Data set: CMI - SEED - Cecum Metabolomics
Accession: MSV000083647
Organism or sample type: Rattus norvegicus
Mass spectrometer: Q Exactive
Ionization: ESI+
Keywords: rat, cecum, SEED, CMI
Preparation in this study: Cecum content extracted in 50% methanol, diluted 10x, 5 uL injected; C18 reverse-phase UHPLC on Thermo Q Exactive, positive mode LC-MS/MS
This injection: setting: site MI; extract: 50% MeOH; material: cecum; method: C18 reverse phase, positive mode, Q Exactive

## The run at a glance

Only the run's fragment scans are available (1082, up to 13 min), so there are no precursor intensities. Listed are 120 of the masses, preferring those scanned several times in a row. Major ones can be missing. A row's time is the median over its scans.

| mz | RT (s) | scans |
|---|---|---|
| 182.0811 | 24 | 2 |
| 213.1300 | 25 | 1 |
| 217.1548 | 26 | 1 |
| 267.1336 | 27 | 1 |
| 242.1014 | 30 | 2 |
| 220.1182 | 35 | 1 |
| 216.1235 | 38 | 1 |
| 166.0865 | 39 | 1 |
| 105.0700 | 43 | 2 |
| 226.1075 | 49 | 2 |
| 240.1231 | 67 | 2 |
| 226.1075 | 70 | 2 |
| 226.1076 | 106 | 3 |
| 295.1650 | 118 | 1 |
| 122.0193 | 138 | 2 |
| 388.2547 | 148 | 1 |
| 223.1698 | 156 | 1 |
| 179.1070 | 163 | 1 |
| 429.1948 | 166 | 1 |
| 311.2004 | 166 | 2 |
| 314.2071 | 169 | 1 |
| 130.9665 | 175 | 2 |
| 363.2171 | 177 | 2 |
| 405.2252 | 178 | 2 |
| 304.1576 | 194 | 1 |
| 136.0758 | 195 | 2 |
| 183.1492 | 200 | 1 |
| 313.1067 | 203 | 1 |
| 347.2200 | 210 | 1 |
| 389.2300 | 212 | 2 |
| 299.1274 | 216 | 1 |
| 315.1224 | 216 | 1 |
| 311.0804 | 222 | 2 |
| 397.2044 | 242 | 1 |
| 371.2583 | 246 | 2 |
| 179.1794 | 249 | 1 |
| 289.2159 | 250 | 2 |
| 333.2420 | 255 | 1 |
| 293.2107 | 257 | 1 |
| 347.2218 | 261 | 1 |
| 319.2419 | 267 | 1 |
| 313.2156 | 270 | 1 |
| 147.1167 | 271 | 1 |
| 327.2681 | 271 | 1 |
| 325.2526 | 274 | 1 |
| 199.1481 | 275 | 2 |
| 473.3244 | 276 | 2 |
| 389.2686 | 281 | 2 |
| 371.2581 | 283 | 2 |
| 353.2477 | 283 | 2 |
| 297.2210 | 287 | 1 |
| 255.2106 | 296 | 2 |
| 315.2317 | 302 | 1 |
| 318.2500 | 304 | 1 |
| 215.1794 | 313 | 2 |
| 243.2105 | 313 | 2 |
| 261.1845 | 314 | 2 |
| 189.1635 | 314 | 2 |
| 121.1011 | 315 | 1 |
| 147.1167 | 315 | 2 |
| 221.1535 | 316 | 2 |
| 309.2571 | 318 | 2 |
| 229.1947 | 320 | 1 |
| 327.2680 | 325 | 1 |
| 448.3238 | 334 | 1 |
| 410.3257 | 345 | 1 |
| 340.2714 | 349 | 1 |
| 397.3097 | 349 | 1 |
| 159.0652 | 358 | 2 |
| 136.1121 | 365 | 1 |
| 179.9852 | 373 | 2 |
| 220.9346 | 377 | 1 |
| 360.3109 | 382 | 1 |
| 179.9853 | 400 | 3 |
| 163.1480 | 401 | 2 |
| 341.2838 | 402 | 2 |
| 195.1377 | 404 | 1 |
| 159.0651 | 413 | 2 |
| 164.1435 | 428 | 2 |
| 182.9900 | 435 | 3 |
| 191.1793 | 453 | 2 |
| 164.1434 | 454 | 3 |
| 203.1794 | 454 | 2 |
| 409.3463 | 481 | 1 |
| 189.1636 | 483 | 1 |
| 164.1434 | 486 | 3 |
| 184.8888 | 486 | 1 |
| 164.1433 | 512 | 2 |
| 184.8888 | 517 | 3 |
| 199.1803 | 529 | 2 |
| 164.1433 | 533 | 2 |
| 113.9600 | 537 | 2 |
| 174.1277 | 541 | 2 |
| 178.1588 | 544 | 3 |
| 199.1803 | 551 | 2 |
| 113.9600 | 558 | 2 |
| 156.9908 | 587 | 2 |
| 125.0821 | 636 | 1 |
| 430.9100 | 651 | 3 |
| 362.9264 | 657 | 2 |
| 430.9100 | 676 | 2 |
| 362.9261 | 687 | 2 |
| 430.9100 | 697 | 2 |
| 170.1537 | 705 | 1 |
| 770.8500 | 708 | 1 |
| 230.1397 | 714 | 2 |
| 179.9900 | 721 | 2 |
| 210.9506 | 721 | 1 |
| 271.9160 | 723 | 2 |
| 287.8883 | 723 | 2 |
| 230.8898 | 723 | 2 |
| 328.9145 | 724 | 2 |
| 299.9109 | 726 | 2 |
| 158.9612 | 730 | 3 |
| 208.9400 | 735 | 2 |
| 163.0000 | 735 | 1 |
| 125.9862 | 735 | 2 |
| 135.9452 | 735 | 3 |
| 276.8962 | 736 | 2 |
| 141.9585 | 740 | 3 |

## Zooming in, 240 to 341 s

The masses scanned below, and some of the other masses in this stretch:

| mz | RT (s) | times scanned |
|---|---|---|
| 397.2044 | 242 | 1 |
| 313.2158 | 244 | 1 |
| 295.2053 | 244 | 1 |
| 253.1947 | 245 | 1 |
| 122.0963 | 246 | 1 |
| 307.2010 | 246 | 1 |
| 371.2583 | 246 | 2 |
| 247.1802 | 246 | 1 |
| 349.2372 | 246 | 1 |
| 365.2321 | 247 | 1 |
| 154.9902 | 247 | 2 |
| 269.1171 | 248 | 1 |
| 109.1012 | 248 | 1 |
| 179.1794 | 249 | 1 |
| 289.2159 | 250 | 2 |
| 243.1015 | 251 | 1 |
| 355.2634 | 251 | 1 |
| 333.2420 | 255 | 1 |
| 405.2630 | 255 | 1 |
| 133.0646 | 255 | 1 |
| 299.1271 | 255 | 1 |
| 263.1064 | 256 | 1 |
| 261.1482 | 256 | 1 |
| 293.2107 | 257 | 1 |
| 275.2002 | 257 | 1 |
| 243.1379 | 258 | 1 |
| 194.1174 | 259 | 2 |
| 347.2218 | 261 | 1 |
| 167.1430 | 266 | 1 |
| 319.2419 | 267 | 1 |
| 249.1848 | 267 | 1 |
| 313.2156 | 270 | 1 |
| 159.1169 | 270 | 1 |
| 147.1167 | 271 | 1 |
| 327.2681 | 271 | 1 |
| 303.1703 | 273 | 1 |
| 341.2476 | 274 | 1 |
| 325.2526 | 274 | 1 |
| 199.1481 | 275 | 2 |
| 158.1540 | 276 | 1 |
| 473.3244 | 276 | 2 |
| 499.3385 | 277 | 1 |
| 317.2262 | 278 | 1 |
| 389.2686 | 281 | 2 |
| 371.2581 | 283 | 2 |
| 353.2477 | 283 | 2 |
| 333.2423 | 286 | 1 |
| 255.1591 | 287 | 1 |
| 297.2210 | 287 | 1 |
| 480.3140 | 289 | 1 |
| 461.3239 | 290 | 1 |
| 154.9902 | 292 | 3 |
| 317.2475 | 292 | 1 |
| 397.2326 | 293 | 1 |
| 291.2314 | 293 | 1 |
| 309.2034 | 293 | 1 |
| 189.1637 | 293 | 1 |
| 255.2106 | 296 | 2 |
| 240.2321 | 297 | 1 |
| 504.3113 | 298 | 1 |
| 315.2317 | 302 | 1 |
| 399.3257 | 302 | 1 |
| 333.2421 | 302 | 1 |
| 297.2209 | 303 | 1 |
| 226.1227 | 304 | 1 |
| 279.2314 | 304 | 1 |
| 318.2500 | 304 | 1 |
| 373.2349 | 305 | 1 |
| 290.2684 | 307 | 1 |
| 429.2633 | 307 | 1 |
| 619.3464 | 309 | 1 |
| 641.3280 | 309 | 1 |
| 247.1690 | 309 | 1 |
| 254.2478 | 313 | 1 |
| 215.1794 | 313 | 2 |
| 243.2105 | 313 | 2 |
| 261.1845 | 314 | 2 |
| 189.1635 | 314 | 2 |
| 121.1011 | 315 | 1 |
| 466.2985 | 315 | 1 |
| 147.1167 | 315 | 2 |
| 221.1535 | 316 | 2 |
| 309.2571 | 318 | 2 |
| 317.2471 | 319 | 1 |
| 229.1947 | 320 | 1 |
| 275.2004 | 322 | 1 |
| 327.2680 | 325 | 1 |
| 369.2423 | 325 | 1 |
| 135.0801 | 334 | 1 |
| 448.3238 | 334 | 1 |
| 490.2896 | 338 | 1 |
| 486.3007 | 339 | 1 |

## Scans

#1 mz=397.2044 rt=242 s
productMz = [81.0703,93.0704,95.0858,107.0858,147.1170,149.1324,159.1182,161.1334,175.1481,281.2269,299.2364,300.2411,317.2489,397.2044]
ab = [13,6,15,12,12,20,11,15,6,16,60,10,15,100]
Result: Ion C21H33O5S+, likely [M+H]+ of C21H32O5S; structure open. (p = 0.85). Likely class: Steroids and steroid derivatives.
Fragment ions: 397.2044 precursor; 299.2364 C21H31O+ (loss of H2O4S); 175.1481 C13H19+; 161.1334 C12H17+; 149.1324 C11H17+; 147.1170 C11H15+; 107.0858 C8H11+; 95.0858 C7H11+; 93.0704 C7H9+; 81.0703 C6H9+
Structure candidates for C21H32O5S [M+H]+, most likely first: CC(=O)C1=CCC2C3CCC4CC(OS(=O)(=O)O)CCC4(C)C3CCC12C (in silico): 9%; CC(=O)C1CCC2C3CC=C4CCCC(OS(=O)(=O)O)C4(C)C3CCC12C: 3%; other: 88%

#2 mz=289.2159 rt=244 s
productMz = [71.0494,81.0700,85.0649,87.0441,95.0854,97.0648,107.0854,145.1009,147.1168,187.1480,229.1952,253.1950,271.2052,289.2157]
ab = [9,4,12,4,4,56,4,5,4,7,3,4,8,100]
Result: The ion is C19H29O2+. (p = 1.00).
Fragment ions: 289.2157 precursor; 271.2052 C19H27O+ (loss of H2O); 253.1950 C19H25+ (loss of 2 H2O); 229.1952 C17H25+ (loss of C2H4O2); 187.1480 C14H19+; 147.1168 C11H15+; 145.1009 C11H13+; 107.0854 C8H11+; 97.0648 C6H9O+; 95.0854 C7H11+; 87.0441 C4H7O2+; 85.0649 C5H9O+; 81.0700 C6H9+; 71.0494 C4H7O+

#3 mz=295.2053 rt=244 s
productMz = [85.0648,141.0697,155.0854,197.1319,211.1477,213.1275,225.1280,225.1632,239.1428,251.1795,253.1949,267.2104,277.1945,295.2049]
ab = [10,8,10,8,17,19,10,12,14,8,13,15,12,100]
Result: The ion is C21H27O+. (p = 0.92).
Fragment ions: 295.2049 precursor; 277.1945 C21H25+ (loss of H2O); 267.2104 C20H27+ (loss of CO); 253.1949 C19H25+ (loss of C2H2O); 251.1795 C19H23+ (loss of C2H4O); 239.1428 C17H19O+ (loss of C4H8); 225.1632 C17H21+ (loss of C4H6O); 225.1280 C16H17O+ (loss of C5H10); 213.1275 C15H17O+ (loss of C6H10); 211.1477 C16H19+ (loss of C5H8O); 197.1319 C15H17+ (loss of C6H10O); 155.0854 C12H11+; 141.0697 C11H9+; 85.0648 C5H9O+

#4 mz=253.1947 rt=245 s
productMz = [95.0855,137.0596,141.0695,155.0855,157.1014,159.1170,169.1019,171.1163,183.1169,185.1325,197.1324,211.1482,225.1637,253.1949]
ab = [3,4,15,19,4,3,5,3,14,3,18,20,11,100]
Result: The ion is C19H25+. (p = 1.00).
Fragment ions: 253.1949 precursor; 225.1637 C17H21+ (loss of C2H4); 211.1482 C16H19+ (loss of C3H6); 197.1324 C15H17+ (loss of C4H8); 185.1325 C14H17+ (loss of C5H8); 183.1169 C14H15+ (loss of C5H10); 171.1163 C13H15+ (loss of C6H10); 169.1019 C13H13+ (loss of C6H12); 159.1170 C12H15+ (loss of C7H10); 157.1014 C12H13+ (loss of C7H12); 155.0855 C12H11+ (loss of C7H14); 141.0695 C11H9+; 95.0855 C7H11+

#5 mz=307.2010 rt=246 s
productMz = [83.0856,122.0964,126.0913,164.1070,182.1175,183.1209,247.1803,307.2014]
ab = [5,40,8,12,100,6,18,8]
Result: Best ion formula, uncertain: C17H27N2O3+. (p = 0.51).
Fragment ions: 307.2014 precursor; 247.1803 C15H23N2O+ (loss of C2H4O2); 182.1175 C10H16NO2+; 164.1070 C10H14NO+; 126.0913 C7H12NO+; 122.0964 C8H12N+; 83.0856 C6H11+

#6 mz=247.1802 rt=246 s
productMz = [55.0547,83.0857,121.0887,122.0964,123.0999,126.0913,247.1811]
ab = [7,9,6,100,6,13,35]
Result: The ion is C15H23N2O+. (p = 0.98).
Fragment ions: 247.1811 precursor; 126.0913 C7H12NO+; 122.0964 C8H12N+; 83.0857 C6H11+; 55.0547 C4H7+

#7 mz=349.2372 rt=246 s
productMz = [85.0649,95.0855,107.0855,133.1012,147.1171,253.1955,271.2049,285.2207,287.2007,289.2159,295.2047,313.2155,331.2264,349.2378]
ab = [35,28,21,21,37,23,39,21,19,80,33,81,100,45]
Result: Ion C21H33O4+, likely [M+H]+ of C21H32O4; structure open. (p = 0.94). Likely class: Steroids and steroid derivatives.
Fragment ions: 349.2378 precursor; 331.2264 C21H31O3+ (loss of H2O); 313.2155 C21H29O2+ (loss of 2 H2O); 295.2047 C21H27O+ (loss of 3 H2O); 289.2159 C19H29O2+ (loss of C2H4O2); 287.2007 C19H27O2+ (loss of C2H6O2); 285.2207 C20H29O+ (loss of CH2O2 + H2O); 271.2049 C19H27O+ (loss of C2H6O3); 253.1955 C19H25+; 147.1171 C11H15+; 133.1012 C10H13+; 107.0855 C8H11+; 95.0855 C7H11+; 85.0649 C5H9O+
Structure candidates for C21H32O4 [M+H]+, most likely first: CC(=O)C1(O)CCC2C3CCC4CC(O)CCC4(C)C3C(=O)CC21C: 35%; CC(=O)C1CCC2C3CCC4CC(O)C(O)CC4(C)C3C(=O)CC12C: 9%; Alfadolone, CC12CC(=O)C3C(CCC4CC(O)CCC43C)C1CCC2C(=O)CO: 8%; CC(=O)C1CCC2C3CCC4CC(=O)C(O)(O)CC4(C)C3CCC12C: 4%; CC(=O)C1CCC2C3CCC4CC5(O)CCC4(C)C3(O5)C(O)CC12C: 3%; other: 41%

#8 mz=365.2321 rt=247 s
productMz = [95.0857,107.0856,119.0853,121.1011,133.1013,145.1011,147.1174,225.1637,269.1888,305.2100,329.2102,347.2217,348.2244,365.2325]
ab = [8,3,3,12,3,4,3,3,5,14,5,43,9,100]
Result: The ion is C21H33O5+. (p = 1.00).
Fragment ions: 365.2325 precursor; 347.2217 C21H31O4+ (loss of H2O); 329.2102 C21H29O3+ (loss of 2 H2O); 305.2100 C19H29O3+ (loss of C2H4O2); 269.1888 C19H25O+; 147.1174 C11H15+; 145.1011 C11H13+; 133.1013 C10H13+; 121.1011 C9H13+; 119.0853 C9H11+; 107.0856 C8H11+; 95.0857 C7H11+

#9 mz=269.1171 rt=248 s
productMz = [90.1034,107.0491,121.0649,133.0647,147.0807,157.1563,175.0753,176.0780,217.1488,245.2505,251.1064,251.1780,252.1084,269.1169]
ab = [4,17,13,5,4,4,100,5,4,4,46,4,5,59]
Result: The ion is C17H17O3+. (p = 1.00).
Fragment ions: 269.1169 precursor; 251.1064 C17H15O2+ (loss of H2O); 175.0753 C11H11O2+ (loss of C6H6O); 147.0807 C10H11O+; 133.0647 C9H9O+; 121.0649 C8H9O+; 107.0491 C7H7O+

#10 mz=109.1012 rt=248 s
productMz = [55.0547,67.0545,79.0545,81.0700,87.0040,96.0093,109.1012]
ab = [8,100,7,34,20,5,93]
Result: The ion is C8H13+. (p = 1.00).
Fragment ions: 109.1012 precursor; 81.0700 C6H9+ (loss of C2H4); 79.0545 C6H7+ (loss of C2H6); 67.0545 C5H7+ (loss of C3H6); 55.0547 C4H7+ (loss of C4H6)

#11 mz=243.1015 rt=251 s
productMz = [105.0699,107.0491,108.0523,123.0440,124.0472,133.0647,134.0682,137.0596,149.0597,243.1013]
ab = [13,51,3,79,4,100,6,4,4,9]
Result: [M+H]+ of Equol (C15H14O3); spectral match. Oc1ccc(C2COc3cc(O)ccc3C2)cc1.
Fragment ions: 243.1013 precursor; 149.0597 C9H9O2+ from *C1COc2cc(O)ccc2C1; 137.0596 C8H9O2+; 133.0647 C9H9O+; 123.0440 C7H7O2+; 107.0491 C7H7O+ hydroxybenzyl; 105.0699 C8H9+

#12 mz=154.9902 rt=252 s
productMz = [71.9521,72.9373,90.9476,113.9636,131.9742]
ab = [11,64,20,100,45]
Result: Likely inorganic or metal-containing ion. (p = 0.80)

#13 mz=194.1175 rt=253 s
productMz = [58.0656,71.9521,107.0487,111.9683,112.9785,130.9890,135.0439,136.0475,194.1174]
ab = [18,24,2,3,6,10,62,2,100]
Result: Ion C11H16NO2+, likely [M]+ of C11H16NO2; structure open. (p = 0.81).
Fragment ions: 194.1174 precursor; 135.0439 C8H7O2+ (loss of C3H9N); 58.0656 C3H8N+
Structure candidates for C11H16NO2 [M]+, most likely first: (4-carboxyphenyl)methyl-trimethylazanium, C[N+](C)(C)Cc1ccc(C(=O)O)cc1: 48%; (3-carboxyphenyl)methyl-trimethylazanium, C[N+](C)(C)Cc1cccc(C(=O)O)c1: 3%; other: 49%

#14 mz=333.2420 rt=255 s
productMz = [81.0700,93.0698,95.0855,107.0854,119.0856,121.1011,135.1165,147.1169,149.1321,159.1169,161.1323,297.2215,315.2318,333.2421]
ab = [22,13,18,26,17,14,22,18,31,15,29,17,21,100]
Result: Ion C21H33O3+, likely [M+H]+ of C21H32O3; structure open. (p = 0.93). Likely class: Steroids and steroid derivatives.
Fragment ions: 333.2421 precursor; 315.2318 C21H31O2+ (loss of H2O); 297.2215 C21H29O+ (loss of 2 H2O); 161.1323 C12H17+; 159.1169 C12H15+; 149.1321 C11H17+; 147.1169 C11H15+; 135.1165 C10H15+; 121.1011 C9H13+; 119.0856 C9H11+; 107.0854 C8H11+; 95.0855 C7H11+; 93.0698 C7H9+; 81.0700 C6H9+
Structure candidates for C21H32O3 [M+H]+, most likely first: CC12CCC(O)CC1CCC1C2CCC2(C)C(=CC=O)CCC12O: 9%; CC12CCC3C(CCC4CC(O)CCC43C)C1CC=C2C(=O)CO (in silico): 7%; CC(=O)C1=CC(O)C2C3CCC4CC(O)CCC4(C)C3CCC12C: 6%; Alfaxalone, CC(=O)C1CCC2C3CCC4CC(O)CCC4(C)C3C(=O)CC12C: 6%; CC(=O)C12OC1CC1C3CCC4CC(O)CCC4(C)C3CCC12C: 3%; other: 69%

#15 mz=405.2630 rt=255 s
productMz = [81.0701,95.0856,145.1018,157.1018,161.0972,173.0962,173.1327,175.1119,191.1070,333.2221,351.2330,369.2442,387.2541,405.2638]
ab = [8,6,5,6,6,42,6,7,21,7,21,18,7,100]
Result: The ion is C24H37O5+. (p = 1.00). Likely class: Steroids and steroid derivatives.
Fragment ions: 405.2638 precursor; 387.2541 C24H35O4+ (loss of H2O); 351.2330 C24H31O2+ (loss of 3 H2O); 333.2221 C24H29O+; 191.1070 C12H15O2+; 175.1119 C12H15O+; 173.1327 C13H17+; 173.0962 C12H13O+; 157.1018 C12H13+; 145.1018 C11H13+; 95.0856 C7H11+; 81.0701 C6H9+

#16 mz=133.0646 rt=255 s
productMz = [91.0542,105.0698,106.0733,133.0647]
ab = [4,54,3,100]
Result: The ion is C9H9O+. (p = 1.00).
Fragment ions: 133.0647 precursor; 105.0698 C8H9+ (loss of CO); 91.0542 C7H7+ (loss of C2H2O)

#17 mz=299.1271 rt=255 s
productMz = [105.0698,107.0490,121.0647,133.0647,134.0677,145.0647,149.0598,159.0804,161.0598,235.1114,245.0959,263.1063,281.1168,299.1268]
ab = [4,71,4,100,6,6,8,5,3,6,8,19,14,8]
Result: Neutral formula C18H18O4 ([M+H]+); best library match Enterolactone, SMILES O=C1OCC(Cc2cccc(O)c2)C1Cc1cccc(O)c1. Compound class: Lignans, neolignans and related compounds / Furanoid lignans.
Fragment ions: 299.1268 precursor; 281.1168 C18H17O3+ (loss of H2O); 263.1063 C18H15O2+ (loss of 2 H2O); 245.0959 C18H13O+ (loss of 3 H2O); 235.1114 C17H15O+ (loss of CH2O2 + H2O); 161.0598 C10H9O2+; 159.0804 C11H11O+; 149.0598 C9H9O2+; 145.0647 C10H9O+; 133.0647 C9H9O+; 121.0647 C8H9O+; 107.0490 C7H7O+ from *Cc1cccc(O)c1; 105.0698 C8H9+

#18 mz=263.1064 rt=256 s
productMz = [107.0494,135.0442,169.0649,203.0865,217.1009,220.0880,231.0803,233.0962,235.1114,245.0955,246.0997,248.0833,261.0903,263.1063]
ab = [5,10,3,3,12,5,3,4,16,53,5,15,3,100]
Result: Comes out with scan 17, and the two masses fit one molecule, C18H18O4, as [M+H]+ there and [M+H-2H2O]+ here. So this ion is probably C18H15O2+.
Fragment ions: 263.1063 precursor; 248.0833 C17H12O2+•; 245.0955 C18H13O+ (loss of H2O); 235.1114 C17H15O+ (loss of CO); 233.0962 C17H13O+ (loss of CH2O); 231.0803 C17H11O+ (loss of CH4O); 217.1009 C17H13+ (loss of CH2O2); 169.0649 C12H9O+ (loss of C6H6O); 135.0442 C8H7O2+; 107.0494 C7H7O+

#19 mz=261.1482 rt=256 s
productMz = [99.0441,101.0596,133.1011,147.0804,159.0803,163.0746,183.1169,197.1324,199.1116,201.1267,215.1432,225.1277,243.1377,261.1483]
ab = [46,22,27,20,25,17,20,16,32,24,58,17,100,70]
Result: The ion is C16H21O3+. (p = 1.00).
Fragment ions: 261.1483 precursor; 243.1377 C16H19O2+ (loss of H2O); 225.1277 C16H17O+ (loss of 2 H2O); 215.1432 C15H19O+ (loss of CH2O2); 201.1267 C14H17O+ (loss of C2H4O2); 199.1116 C14H15O+ (loss of C2H6O2); 197.1324 C15H17+ (loss of CH2O2 + H2O); 183.1169 C14H15+ (loss of C2H6O3); 163.0746 C10H11O2+ (loss of C6H10O); 159.0803 C11H11O+; 147.0804 C10H11O+; 133.1011 C10H13+; 101.0596 C5H9O2+; 99.0441 C5H7O2+

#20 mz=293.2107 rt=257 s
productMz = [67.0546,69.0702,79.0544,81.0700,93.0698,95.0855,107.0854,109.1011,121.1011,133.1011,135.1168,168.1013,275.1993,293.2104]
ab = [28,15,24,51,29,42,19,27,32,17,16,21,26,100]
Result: The ion is C18H29O3+. (p = 1.00). Likely class: Fatty Acyls.
Fragment ions: 293.2104 precursor; 275.1993 C18H27O2+ (loss of H2O); 135.1168 C10H15+; 133.1011 C10H13+; 121.1011 C9H13+; 109.1011 C8H13+; 107.0854 C8H11+; 95.0855 C7H11+; 93.0698 C7H9+; 81.0700 C6H9+; 79.0544 C6H7+; 69.0702 C5H9+; 67.0546 C5H7+

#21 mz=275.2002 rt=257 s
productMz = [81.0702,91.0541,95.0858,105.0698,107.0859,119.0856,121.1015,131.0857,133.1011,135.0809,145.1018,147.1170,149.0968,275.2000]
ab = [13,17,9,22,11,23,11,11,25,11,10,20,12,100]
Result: The ion is C18H27O2+. (p = 1.00). Likely class: Fatty Acyls.
Fragment ions: 275.2000 precursor; 149.0968 C10H13O+; 147.1170 C11H15+; 145.1018 C11H13+; 135.0809 C9H11O+; 133.1011 C10H13+; 131.0857 C10H11+; 121.1015 C9H13+; 119.0856 C9H11+; 107.0859 C8H11+; 105.0698 C8H9+; 95.0858 C7H11+; 91.0541 C7H7+; 81.0702 C6H9+

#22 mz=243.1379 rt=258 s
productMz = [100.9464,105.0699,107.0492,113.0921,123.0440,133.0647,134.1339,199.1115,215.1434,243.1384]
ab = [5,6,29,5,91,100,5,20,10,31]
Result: The ion is C16H19O2+. (p = 1.00).
Fragment ions: 243.1384 precursor; 215.1434 C15H19O+ (loss of CO); 199.1115 C14H15O+ (loss of C2H4O); 133.0647 C9H9O+; 123.0440 C7H7O2+; 107.0492 C7H7O+; 105.0699 C8H9+

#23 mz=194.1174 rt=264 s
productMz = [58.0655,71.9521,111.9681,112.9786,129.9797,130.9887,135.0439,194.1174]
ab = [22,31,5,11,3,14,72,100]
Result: Ion C11H16NO2+, likely [M]+ of C11H16NO2; structure open. (p = 0.81).
Fragment ions: 194.1174 precursor; 135.0439 C8H7O2+ (loss of C3H9N); 58.0655 C3H8N+
Structure candidates for C11H16NO2 [M]+, most likely first: (4-carboxyphenyl)methyl-trimethylazanium, C[N+](C)(C)Cc1ccc(C(=O)O)cc1: 48%; (3-carboxyphenyl)methyl-trimethylazanium, C[N+](C)(C)Cc1cccc(C(=O)O)c1: 3%; other: 49%

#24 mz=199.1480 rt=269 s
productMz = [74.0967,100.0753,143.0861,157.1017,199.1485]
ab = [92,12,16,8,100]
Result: The ion is C15H19+. A better scan would help confirm this.

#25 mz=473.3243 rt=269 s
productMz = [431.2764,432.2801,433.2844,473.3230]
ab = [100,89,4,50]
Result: Tentatively CC(C)OC(=O)CCC(C)C1CCC2C3C(O)CC4CC(O)CCC4(C)C3CC(O)C12C or a related isomer (C27H46O5, [M+Na]+). (p = 0.51).
Fragment ions: 473.3230 precursor; 431.2764 C24H40NaO5+ (loss of C3H6)
Structure candidates for C27H46O5 [M+Na]+, most likely first: CC(C)OC(=O)CCC(C)C1CCC2C3C(O)CC4CC(O)CCC4(C)C3CC(O)C12C: 21%; CC(C)OC(=O)CCC(C)C1CCC2C3C(O)C(O)C4CC(O)CCC4(C)C3CCC12C: 20%; CC(C)OC1CC2CC(O)CCC2(C)C2CC(O)C3(C)C(C(C)CCC(=O)O)CCC3C12: 4%; other: 55%

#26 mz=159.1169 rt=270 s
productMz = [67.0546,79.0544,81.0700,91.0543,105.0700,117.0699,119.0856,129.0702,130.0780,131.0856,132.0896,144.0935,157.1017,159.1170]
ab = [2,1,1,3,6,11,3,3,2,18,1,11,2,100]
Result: The ion is C12H15+. (p = 1.00).
Fragment ions: 159.1170 precursor; 144.0935 C11H12+•; 131.0856 C10H11+ (loss of C2H4); 130.0780 C10H10+•; 129.0702 C10H9+ (loss of C2H6); 119.0856 C9H11+ (loss of C3H4); 117.0699 C9H9+ (loss of C3H6); 105.0700 C8H9+ (loss of C4H6); 91.0543 C7H7+ (loss of C5H8); 81.0700 C6H9+ (loss of C6H6); 79.0544 C6H7+ (loss of C6H8); 67.0546 C5H7+ (loss of C7H8)

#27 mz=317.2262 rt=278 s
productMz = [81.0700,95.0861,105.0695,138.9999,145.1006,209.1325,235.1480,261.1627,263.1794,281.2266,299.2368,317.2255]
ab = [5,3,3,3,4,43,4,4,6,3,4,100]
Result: Best ion formula, uncertain: C24H29+. (p = 0.83).
Fragment ions: 317.2255 precursor; 263.1794 C20H23+ (loss of C4H6); 261.1627 C20H21+ (loss of C4H8); 235.1480 C18H19+ (loss of C6H10); 209.1325 C16H17+; 145.1006 C11H13+; 105.0695 C8H9+; 95.0861 C7H11+; 81.0700 C6H9+

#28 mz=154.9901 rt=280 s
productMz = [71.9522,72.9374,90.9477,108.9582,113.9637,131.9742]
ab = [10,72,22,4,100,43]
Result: Likely inorganic or metal-containing ion. (p = 0.80)

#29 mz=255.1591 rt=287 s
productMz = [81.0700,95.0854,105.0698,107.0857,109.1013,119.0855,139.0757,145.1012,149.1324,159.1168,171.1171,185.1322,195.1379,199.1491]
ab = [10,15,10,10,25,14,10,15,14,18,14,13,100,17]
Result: The ion is C14H23O4+. (p = 0.98).
Fragment ions: 195.1379 C12H19O2+ (loss of C2H4O2); 171.1171 C13H15+; 159.1168 C12H15+; 149.1324 C11H17+; 145.1012 C11H13+; 139.0757 C8H11O2+; 119.0855 C9H11+; 109.1013 C8H13+; 107.0857 C8H11+; 105.0698 C8H9+; 95.0854 C7H11+; 81.0700 C6H9+

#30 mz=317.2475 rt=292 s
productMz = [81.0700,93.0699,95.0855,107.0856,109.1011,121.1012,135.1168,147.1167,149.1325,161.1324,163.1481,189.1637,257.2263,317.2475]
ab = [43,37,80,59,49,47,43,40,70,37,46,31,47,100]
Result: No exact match. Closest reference: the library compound, CC(CC(=O)O)C1CCC2C3CC(O)C4CC(O)CCC4(C)C3CCC12C ([M+H-2H2O]+ 343.2632), shifted by -26.0157 (-C2H2). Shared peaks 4, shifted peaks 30. That gives C21H33O2+. The formula is firmer than the structure.
Fragment ions: 317.2475 precursor; 257.2263 C19H29+ (loss of C2H4O2); 189.1637 C14H21+; 163.1481 C12H19+; 161.1324 C12H17+; 149.1325 C11H17+; 147.1167 C11H15+; 135.1168 C10H15+; 121.1012 C9H13+; 109.1011 C8H13+; 107.0856 C8H11+; 95.0855 C7H11+; 93.0699 C7H9+; 81.0700 C6H9+

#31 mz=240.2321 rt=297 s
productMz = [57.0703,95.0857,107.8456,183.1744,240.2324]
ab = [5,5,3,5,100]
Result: The ion is C15H30NO+. (p = 0.98).
Fragment ions: 240.2324 precursor; 183.1744 C12H23O+ (loss of C3H7N); 95.0857 C7H11+; 57.0703 C4H9+

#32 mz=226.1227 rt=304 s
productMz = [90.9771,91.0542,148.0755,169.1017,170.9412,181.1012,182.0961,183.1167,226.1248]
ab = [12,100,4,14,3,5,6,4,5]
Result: The ion is C15H16NO+. (p = 1.00).
Fragment ions: 226.1248 precursor; 183.1167 C14H15+ (loss of HNCO); 182.0961 C13H12N+ (loss of C2H4O); 181.1012 C14H13+ (loss of CH3NO); 169.1017 C13H13+ (loss of C2H3NO); 91.0542 C7H7+

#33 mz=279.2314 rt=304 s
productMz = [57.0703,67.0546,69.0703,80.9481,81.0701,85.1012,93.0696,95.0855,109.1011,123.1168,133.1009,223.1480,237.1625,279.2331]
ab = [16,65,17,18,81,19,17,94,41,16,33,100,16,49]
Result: The ion is C18H31O2+. (p = 1.00). Likely class: Fatty Acyls.
Fragment ions: 279.2331 precursor; 133.1009 C10H13+; 123.1168 C9H15+; 109.1011 C8H13+; 95.0855 C7H11+; 93.0696 C7H9+; 85.1012 C6H13+; 81.0701 C6H9+; 69.0703 C5H9+; 67.0546 C5H7+; 57.0703 C4H9+

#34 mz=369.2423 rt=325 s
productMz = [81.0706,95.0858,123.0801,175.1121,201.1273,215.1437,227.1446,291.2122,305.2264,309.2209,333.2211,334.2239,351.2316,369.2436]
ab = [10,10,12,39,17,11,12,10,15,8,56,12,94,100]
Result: The ion is C24H33O3+. (p = 1.00).
Fragment ions: 369.2436 precursor; 351.2316 C24H31O2+ (loss of H2O); 333.2211 C24H29O+ (loss of 2 H2O); 309.2209 C22H29O+ (loss of C2H4O2); 305.2264 C23H29+ (loss of CH2O2 + H2O); 215.1437 C15H19O+; 201.1273 C14H17O+; 175.1121 C12H15O+; 123.0801 C8H11O+; 95.0858 C7H11+; 81.0706 C6H9+

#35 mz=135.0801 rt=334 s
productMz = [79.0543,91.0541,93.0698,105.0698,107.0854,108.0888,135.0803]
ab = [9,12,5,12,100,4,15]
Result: Ion C9H11O+, likely [M+H]+ of C9H10O; structure open. (p = 0.88). Likely class: Benzene and substituted derivatives.
Fragment ions: 135.0803 precursor; 107.0854 C8H11+ (loss of CO); 105.0698 C8H9+ (loss of CH2O); 93.0698 C7H9+ (loss of C2H2O); 91.0541 C7H7+ (loss of C2H4O); 79.0543 C6H7+ (loss of C3H4O)
Structure candidates for C9H10O [M+H]+, most likely first: 3,4-Dimethylbenzaldehyde, Cc1ccc(C=O)cc1C: 15%; 2,4-Dimethylbenzaldehyde, Cc1ccc(C=O)c(C)c1: 7%; 3,5-Dimethylbenzaldehyde, Cc1cc(C)cc(C=O)c1: 4%; other: 74%

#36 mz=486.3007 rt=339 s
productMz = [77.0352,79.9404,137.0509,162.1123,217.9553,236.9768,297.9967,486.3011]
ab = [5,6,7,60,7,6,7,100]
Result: Ion C27H45NNaO3S+, likely [M+Na]+ of C27H45NO3S; structure open. (p = 0.83). Likely class: Steroids and steroid derivatives. This ion alone may not settle the call.
Fragment ions: 486.3011 precursor; 162.1123 C7H16NO3+

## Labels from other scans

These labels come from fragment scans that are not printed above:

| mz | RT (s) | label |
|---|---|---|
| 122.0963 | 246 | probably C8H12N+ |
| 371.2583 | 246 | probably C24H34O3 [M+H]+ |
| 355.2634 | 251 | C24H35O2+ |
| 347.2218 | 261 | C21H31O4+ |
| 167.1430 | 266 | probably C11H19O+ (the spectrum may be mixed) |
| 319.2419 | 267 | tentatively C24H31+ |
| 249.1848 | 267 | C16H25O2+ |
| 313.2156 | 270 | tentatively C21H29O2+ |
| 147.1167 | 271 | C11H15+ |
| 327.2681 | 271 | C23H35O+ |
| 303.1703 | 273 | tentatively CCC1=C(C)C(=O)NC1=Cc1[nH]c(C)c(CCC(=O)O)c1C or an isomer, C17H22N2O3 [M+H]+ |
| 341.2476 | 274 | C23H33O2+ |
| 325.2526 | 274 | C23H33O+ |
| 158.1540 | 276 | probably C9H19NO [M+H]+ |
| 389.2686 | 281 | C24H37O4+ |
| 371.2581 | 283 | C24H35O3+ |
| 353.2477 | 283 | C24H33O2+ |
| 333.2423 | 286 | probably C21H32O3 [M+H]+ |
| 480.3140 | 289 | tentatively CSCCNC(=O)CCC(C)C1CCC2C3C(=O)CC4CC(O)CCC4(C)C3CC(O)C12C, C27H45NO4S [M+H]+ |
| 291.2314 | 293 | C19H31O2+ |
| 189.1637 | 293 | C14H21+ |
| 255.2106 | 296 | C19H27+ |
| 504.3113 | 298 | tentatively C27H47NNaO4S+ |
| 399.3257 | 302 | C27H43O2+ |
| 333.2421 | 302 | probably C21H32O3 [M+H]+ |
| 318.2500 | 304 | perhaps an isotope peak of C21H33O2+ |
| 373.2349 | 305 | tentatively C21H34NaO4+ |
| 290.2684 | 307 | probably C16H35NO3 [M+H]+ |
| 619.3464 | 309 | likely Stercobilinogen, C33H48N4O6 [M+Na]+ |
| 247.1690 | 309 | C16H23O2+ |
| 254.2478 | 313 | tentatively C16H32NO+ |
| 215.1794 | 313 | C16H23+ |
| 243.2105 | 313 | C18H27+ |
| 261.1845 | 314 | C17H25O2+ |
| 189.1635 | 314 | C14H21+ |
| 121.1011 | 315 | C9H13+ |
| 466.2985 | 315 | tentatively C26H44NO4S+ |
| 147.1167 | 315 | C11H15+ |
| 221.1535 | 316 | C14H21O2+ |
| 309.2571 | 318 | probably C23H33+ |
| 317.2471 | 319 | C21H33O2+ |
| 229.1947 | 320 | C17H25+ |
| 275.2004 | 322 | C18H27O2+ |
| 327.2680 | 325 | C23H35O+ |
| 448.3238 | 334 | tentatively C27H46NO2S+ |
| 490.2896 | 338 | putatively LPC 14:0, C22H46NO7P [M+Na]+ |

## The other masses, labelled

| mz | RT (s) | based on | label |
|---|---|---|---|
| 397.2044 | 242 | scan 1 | probably C21H32O5S [M+H]+ |
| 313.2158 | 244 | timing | probably [M+H-2H2O]+ of the molecule that gives 349.2372 (C21H32O4) |
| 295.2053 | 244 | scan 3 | C21H27O+ |
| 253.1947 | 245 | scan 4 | C19H25+ |
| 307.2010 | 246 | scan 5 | tentatively C17H27N2O3+ |
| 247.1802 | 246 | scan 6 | C15H23N2O+ |
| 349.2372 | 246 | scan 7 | probably C21H32O4 [M+H]+ |
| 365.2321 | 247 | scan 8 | C21H33O5+ |
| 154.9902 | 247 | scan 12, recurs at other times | probably an inorganic or metal-containing ion (perhaps background, or a peak's tail) |
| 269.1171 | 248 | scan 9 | C17H17O3+ |
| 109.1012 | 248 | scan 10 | C8H13+ |
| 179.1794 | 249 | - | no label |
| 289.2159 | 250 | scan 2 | C19H29O2+ |
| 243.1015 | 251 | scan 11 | putatively Equol, C15H14O3 [M+H]+ |
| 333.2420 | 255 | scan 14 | probably C21H32O3 [M+H]+ |
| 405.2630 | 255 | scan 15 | C24H37O5+ |
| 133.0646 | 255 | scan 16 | C9H9O+ |
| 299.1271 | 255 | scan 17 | putatively Enterolactone, C18H18O4 [M+H]+ |
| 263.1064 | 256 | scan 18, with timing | probably [M+H-2H2O]+ of the molecule that gives 299.1271 (putatively Enterolactone) |
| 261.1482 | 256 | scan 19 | C16H21O3+ |
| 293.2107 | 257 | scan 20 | C18H29O3+ |
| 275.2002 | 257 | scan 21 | C18H27O2+ |
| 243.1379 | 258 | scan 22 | C16H19O2+ |
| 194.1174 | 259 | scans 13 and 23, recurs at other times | probably C11H16NO2 [M]+ (perhaps background, or a peak's tail) |
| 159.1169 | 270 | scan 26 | C12H15+ |
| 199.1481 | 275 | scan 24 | probably C15H19+ |
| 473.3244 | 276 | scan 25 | tentatively CC(C)OC(=O)CCC(C)C1CCC2C3C(O)CC4CC(O)CCC4(C)C3CC(O)C12C or an isomer, C27H46O5 [M+Na]+ |
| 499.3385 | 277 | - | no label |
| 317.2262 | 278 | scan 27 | tentatively C24H29+ |
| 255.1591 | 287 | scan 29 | C14H23O4+ |
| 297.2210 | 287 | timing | probably [M+H-2H2O]+ of the molecule that gives 333.2423 (C21H32O3) |
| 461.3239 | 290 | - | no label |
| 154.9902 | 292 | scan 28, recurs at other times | probably an inorganic or metal-containing ion (perhaps background, or a peak's tail) |
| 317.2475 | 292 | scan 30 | C21H33O2+ |
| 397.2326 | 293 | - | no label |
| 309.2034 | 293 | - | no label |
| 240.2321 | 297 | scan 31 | C15H30NO+ |
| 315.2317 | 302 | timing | probably [M+H-H2O]+ of the molecule that gives 333.2421 (C21H32O3) |
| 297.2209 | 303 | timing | probably [M+H-2H2O]+ of the molecule that gives 333.2421 (C21H32O3) |
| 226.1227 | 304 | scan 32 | C15H16NO+ |
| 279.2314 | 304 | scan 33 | C18H31O2+ |
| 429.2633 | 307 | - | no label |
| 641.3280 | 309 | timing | probably [M+2Na-H]+ of the molecule that gives 619.3464 (likely Stercobilinogen) |
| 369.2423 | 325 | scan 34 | C24H33O3+ |
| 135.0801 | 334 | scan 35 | probably C9H10O [M+H]+ |
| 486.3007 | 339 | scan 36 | probably C27H45NO3S [M+Na]+ |

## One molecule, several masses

- At 246 s, 2 masses probably come from one molecule, C21H32O4: 349.2372 [M+H]+ and 313.2158 [M+H-2H2O]+.
- At 255 s, 2 masses probably come from one molecule, putatively Enterolactone (C18H18O4): 299.1271 [M+H]+ and 263.1064 [M+H-2H2O]+.
- At 286 s, 2 masses probably come from one molecule, C21H32O3: 333.2423 [M+H]+ and 297.2210 [M+H-2H2O]+.
- At 302 s, 3 masses probably come from one molecule, C21H32O3: 333.2421 [M+H]+, 315.2317 [M+H-H2O]+ and 297.2209 [M+H-2H2O]+.
- At 309 s, 2 masses probably come from one molecule, likely Stercobilinogen (C33H48N4O6): 619.3464 [M+Na]+ and 641.3280 [M+2Na-H]+.